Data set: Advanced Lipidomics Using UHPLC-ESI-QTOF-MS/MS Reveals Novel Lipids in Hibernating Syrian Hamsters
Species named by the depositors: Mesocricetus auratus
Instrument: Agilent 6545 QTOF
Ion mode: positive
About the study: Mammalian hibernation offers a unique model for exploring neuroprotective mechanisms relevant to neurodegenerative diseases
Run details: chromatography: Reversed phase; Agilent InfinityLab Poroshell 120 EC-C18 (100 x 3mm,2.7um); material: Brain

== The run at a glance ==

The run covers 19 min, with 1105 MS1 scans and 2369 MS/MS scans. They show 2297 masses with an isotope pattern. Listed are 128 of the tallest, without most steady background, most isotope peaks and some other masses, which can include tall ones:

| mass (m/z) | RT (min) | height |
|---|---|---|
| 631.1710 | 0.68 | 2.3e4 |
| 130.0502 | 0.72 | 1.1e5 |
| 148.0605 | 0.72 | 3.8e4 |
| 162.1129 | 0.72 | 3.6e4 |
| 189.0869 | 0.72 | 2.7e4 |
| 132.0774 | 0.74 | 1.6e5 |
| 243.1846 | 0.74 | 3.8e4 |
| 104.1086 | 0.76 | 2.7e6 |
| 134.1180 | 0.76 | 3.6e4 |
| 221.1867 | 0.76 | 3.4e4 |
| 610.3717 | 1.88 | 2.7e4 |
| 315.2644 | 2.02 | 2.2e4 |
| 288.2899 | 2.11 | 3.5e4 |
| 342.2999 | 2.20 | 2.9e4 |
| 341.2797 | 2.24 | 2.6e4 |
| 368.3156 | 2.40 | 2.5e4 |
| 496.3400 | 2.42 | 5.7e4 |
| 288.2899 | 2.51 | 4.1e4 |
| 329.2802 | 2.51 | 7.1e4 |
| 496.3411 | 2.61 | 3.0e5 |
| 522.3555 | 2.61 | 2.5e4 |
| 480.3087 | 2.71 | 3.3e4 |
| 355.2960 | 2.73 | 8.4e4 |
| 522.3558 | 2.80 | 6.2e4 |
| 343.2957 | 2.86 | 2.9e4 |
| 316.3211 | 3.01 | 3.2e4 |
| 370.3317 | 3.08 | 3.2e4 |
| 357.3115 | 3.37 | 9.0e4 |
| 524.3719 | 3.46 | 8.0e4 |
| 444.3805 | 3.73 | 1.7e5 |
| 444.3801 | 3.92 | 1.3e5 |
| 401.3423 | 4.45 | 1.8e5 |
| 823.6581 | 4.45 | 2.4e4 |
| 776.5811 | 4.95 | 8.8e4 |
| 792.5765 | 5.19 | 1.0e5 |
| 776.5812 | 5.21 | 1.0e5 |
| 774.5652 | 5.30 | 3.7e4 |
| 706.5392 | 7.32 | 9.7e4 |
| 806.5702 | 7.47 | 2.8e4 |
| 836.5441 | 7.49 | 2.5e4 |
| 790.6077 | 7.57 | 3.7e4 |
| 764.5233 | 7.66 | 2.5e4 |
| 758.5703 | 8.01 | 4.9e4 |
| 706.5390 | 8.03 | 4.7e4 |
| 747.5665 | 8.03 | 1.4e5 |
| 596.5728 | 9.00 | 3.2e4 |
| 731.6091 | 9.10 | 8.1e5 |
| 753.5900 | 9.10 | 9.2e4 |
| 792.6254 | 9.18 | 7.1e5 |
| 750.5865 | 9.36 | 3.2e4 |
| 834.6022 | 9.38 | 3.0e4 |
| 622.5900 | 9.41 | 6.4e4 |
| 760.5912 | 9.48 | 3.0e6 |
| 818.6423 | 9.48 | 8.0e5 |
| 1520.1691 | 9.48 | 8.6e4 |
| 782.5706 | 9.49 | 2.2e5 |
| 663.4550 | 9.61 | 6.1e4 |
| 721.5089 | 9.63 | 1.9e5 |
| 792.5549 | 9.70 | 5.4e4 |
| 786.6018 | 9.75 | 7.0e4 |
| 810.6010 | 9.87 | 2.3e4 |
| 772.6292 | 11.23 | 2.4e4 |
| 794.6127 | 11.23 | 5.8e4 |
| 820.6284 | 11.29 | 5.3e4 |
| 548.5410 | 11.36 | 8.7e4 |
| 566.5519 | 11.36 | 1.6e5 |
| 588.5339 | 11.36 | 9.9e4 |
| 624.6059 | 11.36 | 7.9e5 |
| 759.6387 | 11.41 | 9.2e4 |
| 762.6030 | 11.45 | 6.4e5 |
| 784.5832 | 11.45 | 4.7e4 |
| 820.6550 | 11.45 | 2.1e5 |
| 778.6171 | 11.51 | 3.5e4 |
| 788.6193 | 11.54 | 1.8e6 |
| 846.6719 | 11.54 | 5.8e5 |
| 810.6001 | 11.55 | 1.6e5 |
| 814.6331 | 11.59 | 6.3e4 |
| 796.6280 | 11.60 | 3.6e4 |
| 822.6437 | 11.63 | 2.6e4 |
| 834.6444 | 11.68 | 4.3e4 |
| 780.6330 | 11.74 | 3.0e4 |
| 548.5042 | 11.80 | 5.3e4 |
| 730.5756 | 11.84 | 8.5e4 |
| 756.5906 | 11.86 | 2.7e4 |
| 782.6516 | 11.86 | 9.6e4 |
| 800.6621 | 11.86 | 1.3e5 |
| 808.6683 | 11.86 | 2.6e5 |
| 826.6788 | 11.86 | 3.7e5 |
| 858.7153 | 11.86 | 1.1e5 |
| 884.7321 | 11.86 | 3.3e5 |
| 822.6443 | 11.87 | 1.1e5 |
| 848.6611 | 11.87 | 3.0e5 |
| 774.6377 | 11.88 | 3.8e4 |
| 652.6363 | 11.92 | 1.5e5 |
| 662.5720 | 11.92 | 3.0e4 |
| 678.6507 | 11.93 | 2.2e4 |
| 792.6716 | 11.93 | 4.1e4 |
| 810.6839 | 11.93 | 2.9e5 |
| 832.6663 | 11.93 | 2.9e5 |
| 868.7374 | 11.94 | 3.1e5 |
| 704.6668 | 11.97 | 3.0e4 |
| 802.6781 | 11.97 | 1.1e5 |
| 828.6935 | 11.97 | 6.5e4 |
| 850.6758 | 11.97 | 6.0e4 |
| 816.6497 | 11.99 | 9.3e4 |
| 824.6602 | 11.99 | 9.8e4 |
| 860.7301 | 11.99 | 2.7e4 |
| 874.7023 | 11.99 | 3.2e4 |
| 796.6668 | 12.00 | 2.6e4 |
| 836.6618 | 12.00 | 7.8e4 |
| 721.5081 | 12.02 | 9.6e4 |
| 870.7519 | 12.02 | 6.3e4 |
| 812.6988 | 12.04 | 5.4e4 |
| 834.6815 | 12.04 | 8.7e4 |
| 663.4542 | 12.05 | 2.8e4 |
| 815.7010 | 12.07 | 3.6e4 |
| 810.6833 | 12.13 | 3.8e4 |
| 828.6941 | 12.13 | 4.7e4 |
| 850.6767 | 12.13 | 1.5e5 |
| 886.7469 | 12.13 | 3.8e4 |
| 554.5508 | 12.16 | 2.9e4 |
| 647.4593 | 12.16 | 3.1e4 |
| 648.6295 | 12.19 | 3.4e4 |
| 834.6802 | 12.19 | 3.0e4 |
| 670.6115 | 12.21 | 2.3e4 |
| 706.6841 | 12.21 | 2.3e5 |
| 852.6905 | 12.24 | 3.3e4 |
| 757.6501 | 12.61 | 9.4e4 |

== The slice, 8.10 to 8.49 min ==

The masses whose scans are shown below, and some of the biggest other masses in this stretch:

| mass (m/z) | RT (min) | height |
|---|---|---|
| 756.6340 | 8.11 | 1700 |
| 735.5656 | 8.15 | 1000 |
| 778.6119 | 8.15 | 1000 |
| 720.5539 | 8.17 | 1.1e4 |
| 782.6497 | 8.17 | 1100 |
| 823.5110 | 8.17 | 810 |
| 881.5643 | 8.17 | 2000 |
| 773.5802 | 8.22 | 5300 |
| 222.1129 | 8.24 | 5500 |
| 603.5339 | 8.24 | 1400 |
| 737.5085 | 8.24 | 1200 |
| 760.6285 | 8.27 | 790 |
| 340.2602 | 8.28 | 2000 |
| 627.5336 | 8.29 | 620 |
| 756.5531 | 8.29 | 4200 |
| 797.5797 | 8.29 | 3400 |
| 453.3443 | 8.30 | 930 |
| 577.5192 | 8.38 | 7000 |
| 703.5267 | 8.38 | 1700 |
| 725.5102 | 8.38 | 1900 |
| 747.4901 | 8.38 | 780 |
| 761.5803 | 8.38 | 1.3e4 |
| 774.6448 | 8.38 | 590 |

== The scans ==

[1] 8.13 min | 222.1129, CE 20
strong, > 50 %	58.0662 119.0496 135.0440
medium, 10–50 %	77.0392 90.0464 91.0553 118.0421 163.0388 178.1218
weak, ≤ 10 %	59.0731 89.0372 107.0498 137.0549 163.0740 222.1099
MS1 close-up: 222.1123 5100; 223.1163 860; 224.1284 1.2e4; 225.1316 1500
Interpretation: Ion formula C12H16NO3+; adduct and structure open.
Annotated peaks: 222.1099 precursor; 178.1218 C11H16NO+ (CO2 lost); 163.0388 C9H7O3+ (C3H9N lost); 135.0440 C8H7O2+ (C4H9NO lost); 119.0496 C8H7O+; 118.0421 C8H6O+•; 107.0498 C7H7O+; 90.0464 C7H6+•; 77.0392 C6H5+

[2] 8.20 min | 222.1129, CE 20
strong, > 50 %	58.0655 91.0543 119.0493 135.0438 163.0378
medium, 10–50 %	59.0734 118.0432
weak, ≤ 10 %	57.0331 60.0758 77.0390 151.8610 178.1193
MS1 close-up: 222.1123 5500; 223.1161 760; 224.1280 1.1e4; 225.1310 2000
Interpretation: Ion formula C12H16NO3+; adduct and structure open.
Annotated peaks: 163.0378 C9H7O3+ (C3H9N lost); 135.0438 C8H7O2+ (C4H9NO lost); 119.0493 C8H7O+; 91.0543 C7H7+; 77.0390 C6H5+; 58.0655 C3H8N+; 57.0331 C3H5O+

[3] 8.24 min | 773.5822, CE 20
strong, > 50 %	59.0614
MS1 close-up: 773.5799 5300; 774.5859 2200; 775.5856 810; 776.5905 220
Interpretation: Best ion formula, uncertain: C42H82N2O8P+. This ion alone may not settle the call.

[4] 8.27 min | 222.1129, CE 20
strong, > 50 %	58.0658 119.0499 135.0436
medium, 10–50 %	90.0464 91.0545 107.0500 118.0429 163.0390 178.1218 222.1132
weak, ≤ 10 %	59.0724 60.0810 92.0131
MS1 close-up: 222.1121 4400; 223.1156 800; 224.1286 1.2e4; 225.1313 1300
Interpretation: Ion formula C12H16NO3+; adduct and structure open.
Annotated peaks: 222.1132 precursor; 178.1218 C11H16NO+ (CO2 lost); 163.0390 C9H7O3+ (C3H9N lost); 135.0436 C8H7O2+ (C4H9NO lost); 119.0499 C8H7O+; 107.0500 C7H7O+; 91.0545 C7H7+; 90.0464 C7H6+•; 60.0810 C3H10N+; 58.0658 C3H8N+

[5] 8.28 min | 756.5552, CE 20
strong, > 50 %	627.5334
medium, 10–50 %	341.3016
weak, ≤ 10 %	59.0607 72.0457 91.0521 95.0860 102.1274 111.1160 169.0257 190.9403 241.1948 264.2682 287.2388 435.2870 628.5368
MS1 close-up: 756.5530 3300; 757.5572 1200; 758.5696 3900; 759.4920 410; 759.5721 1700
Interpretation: Probably PA 39:4, C42H75O8P, as [M+NH4]+.
Annotated peaks: 627.5334 C41H71O4+; 264.2682 C18H34N+; 169.0257 C4H10O5P+

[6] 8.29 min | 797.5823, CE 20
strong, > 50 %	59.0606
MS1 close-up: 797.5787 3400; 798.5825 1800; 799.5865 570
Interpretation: Best ion formula, uncertain: C44H82N2O8P+. This ion alone may not settle the call.
Annotated peaks: 59.0606 C2H7N2+

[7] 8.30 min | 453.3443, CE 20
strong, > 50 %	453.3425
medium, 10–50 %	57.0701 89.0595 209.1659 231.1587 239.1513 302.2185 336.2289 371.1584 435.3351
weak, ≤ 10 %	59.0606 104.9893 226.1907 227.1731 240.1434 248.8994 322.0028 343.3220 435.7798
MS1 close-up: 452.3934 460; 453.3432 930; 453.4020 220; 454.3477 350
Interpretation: Small ions: 89.0595 C4H9O2+, 59.0606 C2H7N2+, 57.0701 C4H9+. No formula scored well. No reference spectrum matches.

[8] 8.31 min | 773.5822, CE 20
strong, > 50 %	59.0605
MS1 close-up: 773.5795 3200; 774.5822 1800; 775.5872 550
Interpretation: Best ion formula, uncertain: C42H82N2O8P+. This ion alone may not settle the call.
Annotated peaks: 59.0605 C2H7N2+

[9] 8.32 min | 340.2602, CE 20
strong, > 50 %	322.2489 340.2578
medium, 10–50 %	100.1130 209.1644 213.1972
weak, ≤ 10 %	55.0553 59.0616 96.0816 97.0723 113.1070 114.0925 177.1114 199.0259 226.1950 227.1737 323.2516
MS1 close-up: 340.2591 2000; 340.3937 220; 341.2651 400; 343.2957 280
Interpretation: Best ion formula, uncertain: C18H34N3O3+. This spectrum alone may not be enough to confirm it.
Annotated peaks: 340.2578 precursor; 322.2489 C18H32N3O2+ (H2O lost); 209.1644 C12H21N2O+; 113.1070 C6H13N2+; 96.0816 C6H10N+
Possible structures for C18H33N3O3 [M+H]+ (probability): O=C1CCCCCNC(=O)CCCCCNC(=O)CCCCCN1 0.43; none of these 0.57

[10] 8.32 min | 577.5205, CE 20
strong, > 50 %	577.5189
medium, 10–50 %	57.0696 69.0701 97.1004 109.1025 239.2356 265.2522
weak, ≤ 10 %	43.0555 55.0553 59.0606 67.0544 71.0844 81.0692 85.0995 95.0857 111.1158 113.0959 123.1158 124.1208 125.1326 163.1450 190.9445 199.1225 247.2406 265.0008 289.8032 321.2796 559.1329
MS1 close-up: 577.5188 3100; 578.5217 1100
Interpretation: Ion formula C37H69O4+; adduct and structure open.
Annotated peaks: 577.5189 precursor; 321.2796 C21H37O2+; 265.2522 C18H33O+; 125.1326 C9H17+; 123.1158 C9H15+; 113.0959 C7H13O+; 111.1158 C8H15+; 97.1004 C7H13+; 95.0857 C7H11+; 81.0692 C6H9+; 69.0701 C5H9+; 67.0544 C5H7+; 57.0696 C4H9+

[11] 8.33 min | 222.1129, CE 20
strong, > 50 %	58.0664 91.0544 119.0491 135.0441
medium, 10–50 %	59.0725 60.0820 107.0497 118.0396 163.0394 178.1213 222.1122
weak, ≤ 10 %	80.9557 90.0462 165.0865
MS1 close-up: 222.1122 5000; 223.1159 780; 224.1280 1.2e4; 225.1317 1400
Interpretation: Ion formula C12H16NO3+; adduct and structure open.
Annotated peaks: 222.1122 precursor; 163.0394 C9H7O3+ (C3H9N lost); 135.0441 C8H7O2+ (C4H9NO lost); 119.0491 C8H7O+; 107.0497 C7H7O+; 91.0544 C7H7+

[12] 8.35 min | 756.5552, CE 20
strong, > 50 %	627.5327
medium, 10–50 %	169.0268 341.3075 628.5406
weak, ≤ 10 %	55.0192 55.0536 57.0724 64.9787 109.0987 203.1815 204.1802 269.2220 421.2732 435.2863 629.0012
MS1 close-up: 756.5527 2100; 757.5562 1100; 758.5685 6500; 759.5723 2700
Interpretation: Ion formula C42H79NO8P+; adduct and structure open. Class: Glycerophospholipids.
Annotated peaks: 628.5406 C37H75NO4P+; 627.5327 C41H71O4+; 435.2863 C22H44O6P+; 341.3075 C24H39N+•; 169.0268 C4H10O5P+

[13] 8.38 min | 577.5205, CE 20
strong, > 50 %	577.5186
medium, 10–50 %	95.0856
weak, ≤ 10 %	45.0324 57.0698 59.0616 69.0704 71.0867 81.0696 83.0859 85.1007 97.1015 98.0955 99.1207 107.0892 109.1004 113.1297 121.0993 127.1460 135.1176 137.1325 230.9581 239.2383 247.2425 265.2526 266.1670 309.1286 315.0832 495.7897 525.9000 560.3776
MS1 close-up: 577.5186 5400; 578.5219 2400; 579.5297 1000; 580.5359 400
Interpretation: Ion formula C37H69O4+; adduct and structure open. Class: Glycerolipids.
Annotated peaks: 577.5186 precursor; 265.2526 C18H33O+; 247.2425 C18H31+; 137.1325 C10H17+; 135.1176 C10H15+; 109.1004 C8H13+; 97.1015 C7H13+; 95.0856 C7H11+; 85.1007 C6H13+; 83.0859 C6H11+; 81.0696 C6H9+; 69.0704 C5H9+; 57.0698 C4H9+

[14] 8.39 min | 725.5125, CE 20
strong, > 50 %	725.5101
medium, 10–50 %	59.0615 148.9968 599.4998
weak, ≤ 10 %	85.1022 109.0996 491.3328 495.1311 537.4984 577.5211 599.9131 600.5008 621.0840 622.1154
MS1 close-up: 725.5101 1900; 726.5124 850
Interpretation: Likely 1-palmitoyl-2-oleoyl-glycero-3-phosphoethanol, CCCCCCCCC=CCCCCCCCC(=O)OC(COC(=O)CCCCCCCCCCCCCCC)COP(=O)(O)OCC or a close isomer (C39H75O8P, [M+Na]+). This ion alone may not settle the call.
Annotated peaks: 725.5101 precursor; 599.4998 C37H68NaO4+; 537.4984 C36H66NaO+; 148.9968 C2H7NaO4P+

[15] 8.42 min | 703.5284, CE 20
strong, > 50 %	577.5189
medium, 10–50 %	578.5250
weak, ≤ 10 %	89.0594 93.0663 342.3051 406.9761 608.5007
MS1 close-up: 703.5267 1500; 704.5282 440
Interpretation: Elutes with scan 14, and the two masses fit one molecule, C39H75O8P, as [M+Na]+ there and [M+H]+ here. Likely 1-palmitoyl-2-oleoyl-glycero-3-phosphoethanol, CCCCCCCCC=CCCCCCCCC(=O)OC(COC(=O)CCCCCCCCCCCCCCC)COP(=O)(O)OCC or a close isomer (C39H75O8P, [M+H]+).
Annotated peaks: 577.5189 C37H69O4+
Possible structures for C39H75O8P [M+H]+ (probability): 1-palmitoyl-2-oleoyl-glycero-3-phosphoethanol, CCCCCCCCC=CCCCCCCCC(=O)OC(COC(=O)CCCCCCCCCCCCCCC)COP(=O)(O)OCC 0.16; CCCCCC=CCCCCCCCCCCC(=O)OC(COC(=O)CCCCCCCCCCCCCCC)COP(=O)(O)OCC 0.06; CCCCCCCCC=CCCCCCCCC(=O)OCC(COP(=O)(O)OCC)OC(=O)CCCCCCCCCCCCCCC 0.05; CCCCCCCCCC=CCCCCCCCCCC(=O)OC(COC(=O)CCCCCCCCCCCC)COP(=O)(O)OCC 0.05; CCCCCCCCC=CCCCCCCCCCCCC(=O)OC(COC(=O)CCCCCCCCCCC)COP(=O)(O)OCC 0.04; none of these 0.64

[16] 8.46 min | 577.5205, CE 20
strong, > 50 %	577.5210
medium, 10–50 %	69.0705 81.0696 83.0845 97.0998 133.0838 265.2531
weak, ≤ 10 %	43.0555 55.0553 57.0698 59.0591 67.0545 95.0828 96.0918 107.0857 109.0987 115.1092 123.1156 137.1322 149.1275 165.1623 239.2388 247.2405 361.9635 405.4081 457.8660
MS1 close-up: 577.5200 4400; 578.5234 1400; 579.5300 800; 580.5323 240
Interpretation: Ion formula C37H69O4+; adduct and structure open.

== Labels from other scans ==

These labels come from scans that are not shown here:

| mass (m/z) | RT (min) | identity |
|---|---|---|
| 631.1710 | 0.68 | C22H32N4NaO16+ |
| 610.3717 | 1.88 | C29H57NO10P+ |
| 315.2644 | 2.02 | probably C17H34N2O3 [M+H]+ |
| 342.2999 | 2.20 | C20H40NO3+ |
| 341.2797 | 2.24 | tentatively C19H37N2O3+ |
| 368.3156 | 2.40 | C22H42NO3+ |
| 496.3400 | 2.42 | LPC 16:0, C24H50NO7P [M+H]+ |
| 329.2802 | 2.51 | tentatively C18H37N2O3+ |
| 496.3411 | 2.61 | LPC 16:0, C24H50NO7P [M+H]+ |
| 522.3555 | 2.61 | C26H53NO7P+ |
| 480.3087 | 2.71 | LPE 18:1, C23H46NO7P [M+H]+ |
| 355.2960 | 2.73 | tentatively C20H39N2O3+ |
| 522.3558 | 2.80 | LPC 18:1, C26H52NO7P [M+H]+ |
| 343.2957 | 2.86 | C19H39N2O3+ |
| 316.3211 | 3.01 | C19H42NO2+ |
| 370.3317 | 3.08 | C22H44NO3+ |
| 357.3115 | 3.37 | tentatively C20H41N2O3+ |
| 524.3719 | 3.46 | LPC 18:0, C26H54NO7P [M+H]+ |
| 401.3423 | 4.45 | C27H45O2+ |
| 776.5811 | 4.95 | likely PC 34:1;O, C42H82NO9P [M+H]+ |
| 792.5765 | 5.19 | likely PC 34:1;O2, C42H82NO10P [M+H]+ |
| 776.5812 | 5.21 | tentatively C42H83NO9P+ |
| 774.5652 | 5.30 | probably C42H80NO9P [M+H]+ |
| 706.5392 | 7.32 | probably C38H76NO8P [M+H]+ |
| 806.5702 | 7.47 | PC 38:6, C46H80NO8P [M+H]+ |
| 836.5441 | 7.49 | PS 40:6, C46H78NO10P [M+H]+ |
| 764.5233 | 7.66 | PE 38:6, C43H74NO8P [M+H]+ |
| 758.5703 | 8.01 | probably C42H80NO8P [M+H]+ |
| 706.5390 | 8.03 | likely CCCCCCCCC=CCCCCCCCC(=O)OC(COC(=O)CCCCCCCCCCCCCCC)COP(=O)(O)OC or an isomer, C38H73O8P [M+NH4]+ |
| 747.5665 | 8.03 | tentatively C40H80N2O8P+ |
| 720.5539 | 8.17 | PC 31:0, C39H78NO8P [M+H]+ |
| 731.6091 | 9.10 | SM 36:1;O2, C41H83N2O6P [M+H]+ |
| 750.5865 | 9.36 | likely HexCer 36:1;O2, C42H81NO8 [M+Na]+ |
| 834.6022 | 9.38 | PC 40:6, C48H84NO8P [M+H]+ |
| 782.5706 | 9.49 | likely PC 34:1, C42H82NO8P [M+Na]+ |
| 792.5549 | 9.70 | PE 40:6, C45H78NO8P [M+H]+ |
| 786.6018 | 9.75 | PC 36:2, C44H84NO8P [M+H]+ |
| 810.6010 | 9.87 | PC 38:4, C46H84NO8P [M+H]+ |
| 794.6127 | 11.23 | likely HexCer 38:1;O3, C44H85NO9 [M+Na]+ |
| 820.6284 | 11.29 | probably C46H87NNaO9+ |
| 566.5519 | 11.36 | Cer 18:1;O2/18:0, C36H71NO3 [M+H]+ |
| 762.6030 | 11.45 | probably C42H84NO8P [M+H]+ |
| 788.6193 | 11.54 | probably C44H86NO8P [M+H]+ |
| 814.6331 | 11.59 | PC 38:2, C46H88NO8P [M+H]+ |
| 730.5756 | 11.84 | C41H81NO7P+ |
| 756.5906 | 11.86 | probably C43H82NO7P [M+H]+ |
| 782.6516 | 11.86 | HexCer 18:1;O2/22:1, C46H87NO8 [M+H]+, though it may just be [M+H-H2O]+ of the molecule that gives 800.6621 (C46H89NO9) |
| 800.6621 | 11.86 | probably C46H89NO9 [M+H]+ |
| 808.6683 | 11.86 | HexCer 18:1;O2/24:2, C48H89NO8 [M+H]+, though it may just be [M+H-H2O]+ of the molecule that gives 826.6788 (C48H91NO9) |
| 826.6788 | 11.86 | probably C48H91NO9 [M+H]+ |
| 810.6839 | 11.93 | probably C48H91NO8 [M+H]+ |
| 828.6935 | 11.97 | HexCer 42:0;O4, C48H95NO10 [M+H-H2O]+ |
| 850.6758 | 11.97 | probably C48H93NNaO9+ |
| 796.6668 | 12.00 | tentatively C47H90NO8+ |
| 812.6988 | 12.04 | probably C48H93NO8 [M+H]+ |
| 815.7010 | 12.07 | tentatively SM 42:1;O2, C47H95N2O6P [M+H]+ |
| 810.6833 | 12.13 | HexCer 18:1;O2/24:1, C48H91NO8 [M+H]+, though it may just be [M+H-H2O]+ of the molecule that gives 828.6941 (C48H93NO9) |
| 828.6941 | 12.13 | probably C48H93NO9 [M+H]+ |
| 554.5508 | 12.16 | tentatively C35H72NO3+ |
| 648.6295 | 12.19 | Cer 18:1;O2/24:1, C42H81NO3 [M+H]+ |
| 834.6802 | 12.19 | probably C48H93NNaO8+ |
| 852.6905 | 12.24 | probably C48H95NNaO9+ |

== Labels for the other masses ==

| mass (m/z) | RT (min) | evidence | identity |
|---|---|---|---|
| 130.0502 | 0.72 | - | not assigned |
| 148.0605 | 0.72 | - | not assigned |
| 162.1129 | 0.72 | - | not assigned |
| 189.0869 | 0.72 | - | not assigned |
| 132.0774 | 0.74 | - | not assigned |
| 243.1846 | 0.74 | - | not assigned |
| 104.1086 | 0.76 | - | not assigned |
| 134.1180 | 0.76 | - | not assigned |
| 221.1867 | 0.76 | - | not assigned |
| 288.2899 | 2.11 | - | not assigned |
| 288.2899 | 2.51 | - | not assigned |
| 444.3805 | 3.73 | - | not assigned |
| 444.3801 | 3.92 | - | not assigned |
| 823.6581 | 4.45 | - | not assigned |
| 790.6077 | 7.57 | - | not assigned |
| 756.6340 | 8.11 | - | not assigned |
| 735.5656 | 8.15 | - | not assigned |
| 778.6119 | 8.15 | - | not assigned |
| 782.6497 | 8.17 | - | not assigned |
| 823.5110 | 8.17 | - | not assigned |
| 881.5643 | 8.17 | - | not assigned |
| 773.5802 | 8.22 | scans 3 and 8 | tentatively C42H82N2O8P+ |
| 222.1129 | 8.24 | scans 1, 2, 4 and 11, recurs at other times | C12H16NO3+ (perhaps background, or a peak's tail) |
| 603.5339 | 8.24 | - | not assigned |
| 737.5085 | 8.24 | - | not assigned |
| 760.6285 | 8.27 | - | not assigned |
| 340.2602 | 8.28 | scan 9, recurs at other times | tentatively C18H34N3O3+ (perhaps background, or a peak's tail) |
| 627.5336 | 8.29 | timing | probably an in-source fragment of the molecule that gives 756.5531 (likely PA 39:4) |
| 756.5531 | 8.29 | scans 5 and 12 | likely PA 39:4, C42H75O8P [M+NH4]+ |
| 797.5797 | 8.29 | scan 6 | tentatively C44H82N2O8P+ |
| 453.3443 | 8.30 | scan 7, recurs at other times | not assigned (perhaps background, or a peak's tail) |
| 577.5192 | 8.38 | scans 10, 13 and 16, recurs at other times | C37H69O4+ (perhaps background, or a peak's tail) |
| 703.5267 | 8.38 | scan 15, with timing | probably [M+H]+ of the molecule that gives 725.5102 (C39H75O8P) |
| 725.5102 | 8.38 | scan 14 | likely 1-palmitoyl-2-oleoyl-glycero-3-phosphoethanol or an isomer, C39H75O8P [M+Na]+ |
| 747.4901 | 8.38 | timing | probably [M+2Na-H]+ of the molecule that gives 725.5102 (C39H75O8P) |
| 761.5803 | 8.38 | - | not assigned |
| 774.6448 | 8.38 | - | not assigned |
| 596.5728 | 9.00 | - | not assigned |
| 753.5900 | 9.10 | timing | probably [M+Na]+ of the molecule that gives 731.6091 (SM 36:1;O2) |
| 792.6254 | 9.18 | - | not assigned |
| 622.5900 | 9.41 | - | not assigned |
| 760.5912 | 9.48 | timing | probably [M+H]+ of the molecule that gives 782.5706 (likely PC 34:1) |
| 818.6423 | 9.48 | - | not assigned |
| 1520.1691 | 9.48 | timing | probably [2M+H]+ of the molecule that gives 782.5706 (likely PC 34:1) |
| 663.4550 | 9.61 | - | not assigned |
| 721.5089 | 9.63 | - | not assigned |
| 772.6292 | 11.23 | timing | probably [M+H]+ of the molecule that gives 794.6127 (likely HexCer 38:1;O3) |
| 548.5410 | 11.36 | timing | probably [M+H-H2O]+ of the molecule that gives 566.5519 (Cer 18:1;O2/18:0) |
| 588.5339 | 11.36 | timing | probably [M+Na]+ of the molecule that gives 566.5519 (Cer 18:1;O2/18:0) |
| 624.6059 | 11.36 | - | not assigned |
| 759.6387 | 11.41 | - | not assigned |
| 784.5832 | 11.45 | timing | probably [M+Na]+ of the molecule that gives 762.6030 (C42H84NO8P) |
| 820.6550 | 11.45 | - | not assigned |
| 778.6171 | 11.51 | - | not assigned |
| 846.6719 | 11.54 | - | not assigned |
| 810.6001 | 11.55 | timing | probably [M+Na]+ of the molecule that gives 788.6193 (C44H86NO8P) |
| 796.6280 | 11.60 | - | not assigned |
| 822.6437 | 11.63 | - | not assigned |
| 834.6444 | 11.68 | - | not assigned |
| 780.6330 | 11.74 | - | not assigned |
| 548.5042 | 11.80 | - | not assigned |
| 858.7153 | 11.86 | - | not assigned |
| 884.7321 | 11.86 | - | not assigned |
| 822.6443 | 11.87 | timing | probably [M+Na]+ of the molecule that gives 800.6621 (C46H89NO9) |
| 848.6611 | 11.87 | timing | probably [M+Na]+ of the molecule that gives 826.6788 (C48H91NO9) |
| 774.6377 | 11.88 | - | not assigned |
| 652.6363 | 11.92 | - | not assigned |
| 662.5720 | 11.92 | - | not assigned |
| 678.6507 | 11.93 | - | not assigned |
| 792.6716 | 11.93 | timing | probably [M+H-H2O]+ of the molecule that gives 810.6839 (C48H91NO8) |
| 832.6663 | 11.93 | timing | probably [M+Na]+ of the molecule that gives 810.6839 (C48H91NO8) |
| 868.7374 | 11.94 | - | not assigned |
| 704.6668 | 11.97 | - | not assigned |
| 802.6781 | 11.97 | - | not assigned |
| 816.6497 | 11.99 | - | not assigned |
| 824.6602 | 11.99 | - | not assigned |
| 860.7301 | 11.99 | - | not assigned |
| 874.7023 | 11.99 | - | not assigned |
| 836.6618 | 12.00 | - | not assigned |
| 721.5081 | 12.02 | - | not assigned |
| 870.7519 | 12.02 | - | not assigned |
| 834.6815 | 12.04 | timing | probably [M+Na]+ of the molecule that gives 812.6988 (C48H93NO8) |
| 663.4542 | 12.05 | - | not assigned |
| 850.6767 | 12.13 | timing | probably [M+Na]+ of the molecule that gives 828.6941 (C48H93NO9) |
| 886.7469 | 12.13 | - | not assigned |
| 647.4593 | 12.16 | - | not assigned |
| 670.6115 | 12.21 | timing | probably [M+Na]+ of the molecule that gives 648.6295 (Cer 18:1;O2/24:1) |
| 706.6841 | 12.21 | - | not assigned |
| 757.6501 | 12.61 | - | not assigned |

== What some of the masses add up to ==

- At 8.29 min, 2 masses probably come from one molecule, likely PA 39:4 (C42H75O8P): 756.5531 [M+NH4]+ and 627.5336 fragment.
- At 8.38 min, 3 masses probably come from one molecule, likely 1-palmitoyl-2-oleoyl-glycero-3-phosphoethanol or an isomer (C39H75O8P): 725.5102 [M+Na]+, 703.5267 [M+H]+ and 747.4901 [M+2Na-H]+.
- At 9.10 min, 2 masses probably come from one molecule, SM 36:1;O2 (C41H83N2O6P): 731.6091 [M+H]+ and 753.5900 [M+Na]+.
- At 9.49 min, 3 masses probably come from one molecule, likely PC 34:1 (C42H82NO8P): 782.5706 [M+Na]+, 760.5912 [M+H]+ and 1520.1691 [2M+H]+.
- At 11.23 min, 2 masses probably come from one molecule, likely HexCer 38:1;O3 (C44H85NO9): 794.6127 [M+Na]+ and 772.6292 [M+H]+.
- At 11.36 min, 3 masses probably come from one molecule, Cer 18:1;O2/18:0 (C36H71NO3): 566.5519 [M+H]+, 588.5339 [M+Na]+ and 548.5410 [M+H-H2O]+.
- At 11.45 min, 2 masses probably come from one molecule, C42H84NO8P: 762.6030 [M+H]+ and 784.5832 [M+Na]+.
- At 11.54 min, 2 masses probably come from one molecule, C44H86NO8P: 788.6193 [M+H]+ and 810.6001 [M+Na]+.
- At 11.86 min, 2 masses probably come from one molecule, C48H91NO9: 826.6788 [M+H]+ and 848.6611 [M+Na]+.
- At 11.86 min, 2 masses probably come from one molecule, C46H89NO9: 800.6621 [M+H]+ and 822.6443 [M+Na]+.
- At 11.93 min, 3 masses probably come from one molecule, C48H91NO8: 810.6839 [M+H]+, 832.6663 [M+Na]+ and 792.6716 [M+H-H2O]+.
- At 12.04 min, 2 masses probably come from one molecule, C48H93NO8: 812.6988 [M+H]+ and 834.6815 [M+Na]+.
- At 12.13 min, 2 masses probably come from one molecule, C48H93NO9: 828.6941 [M+H]+ and 850.6767 [M+Na]+.
- At 12.19 min, 2 masses probably come from one molecule, Cer 18:1;O2/24:1 (C42H81NO3): 648.6295 [M+H]+ and 670.6115 [M+Na]+.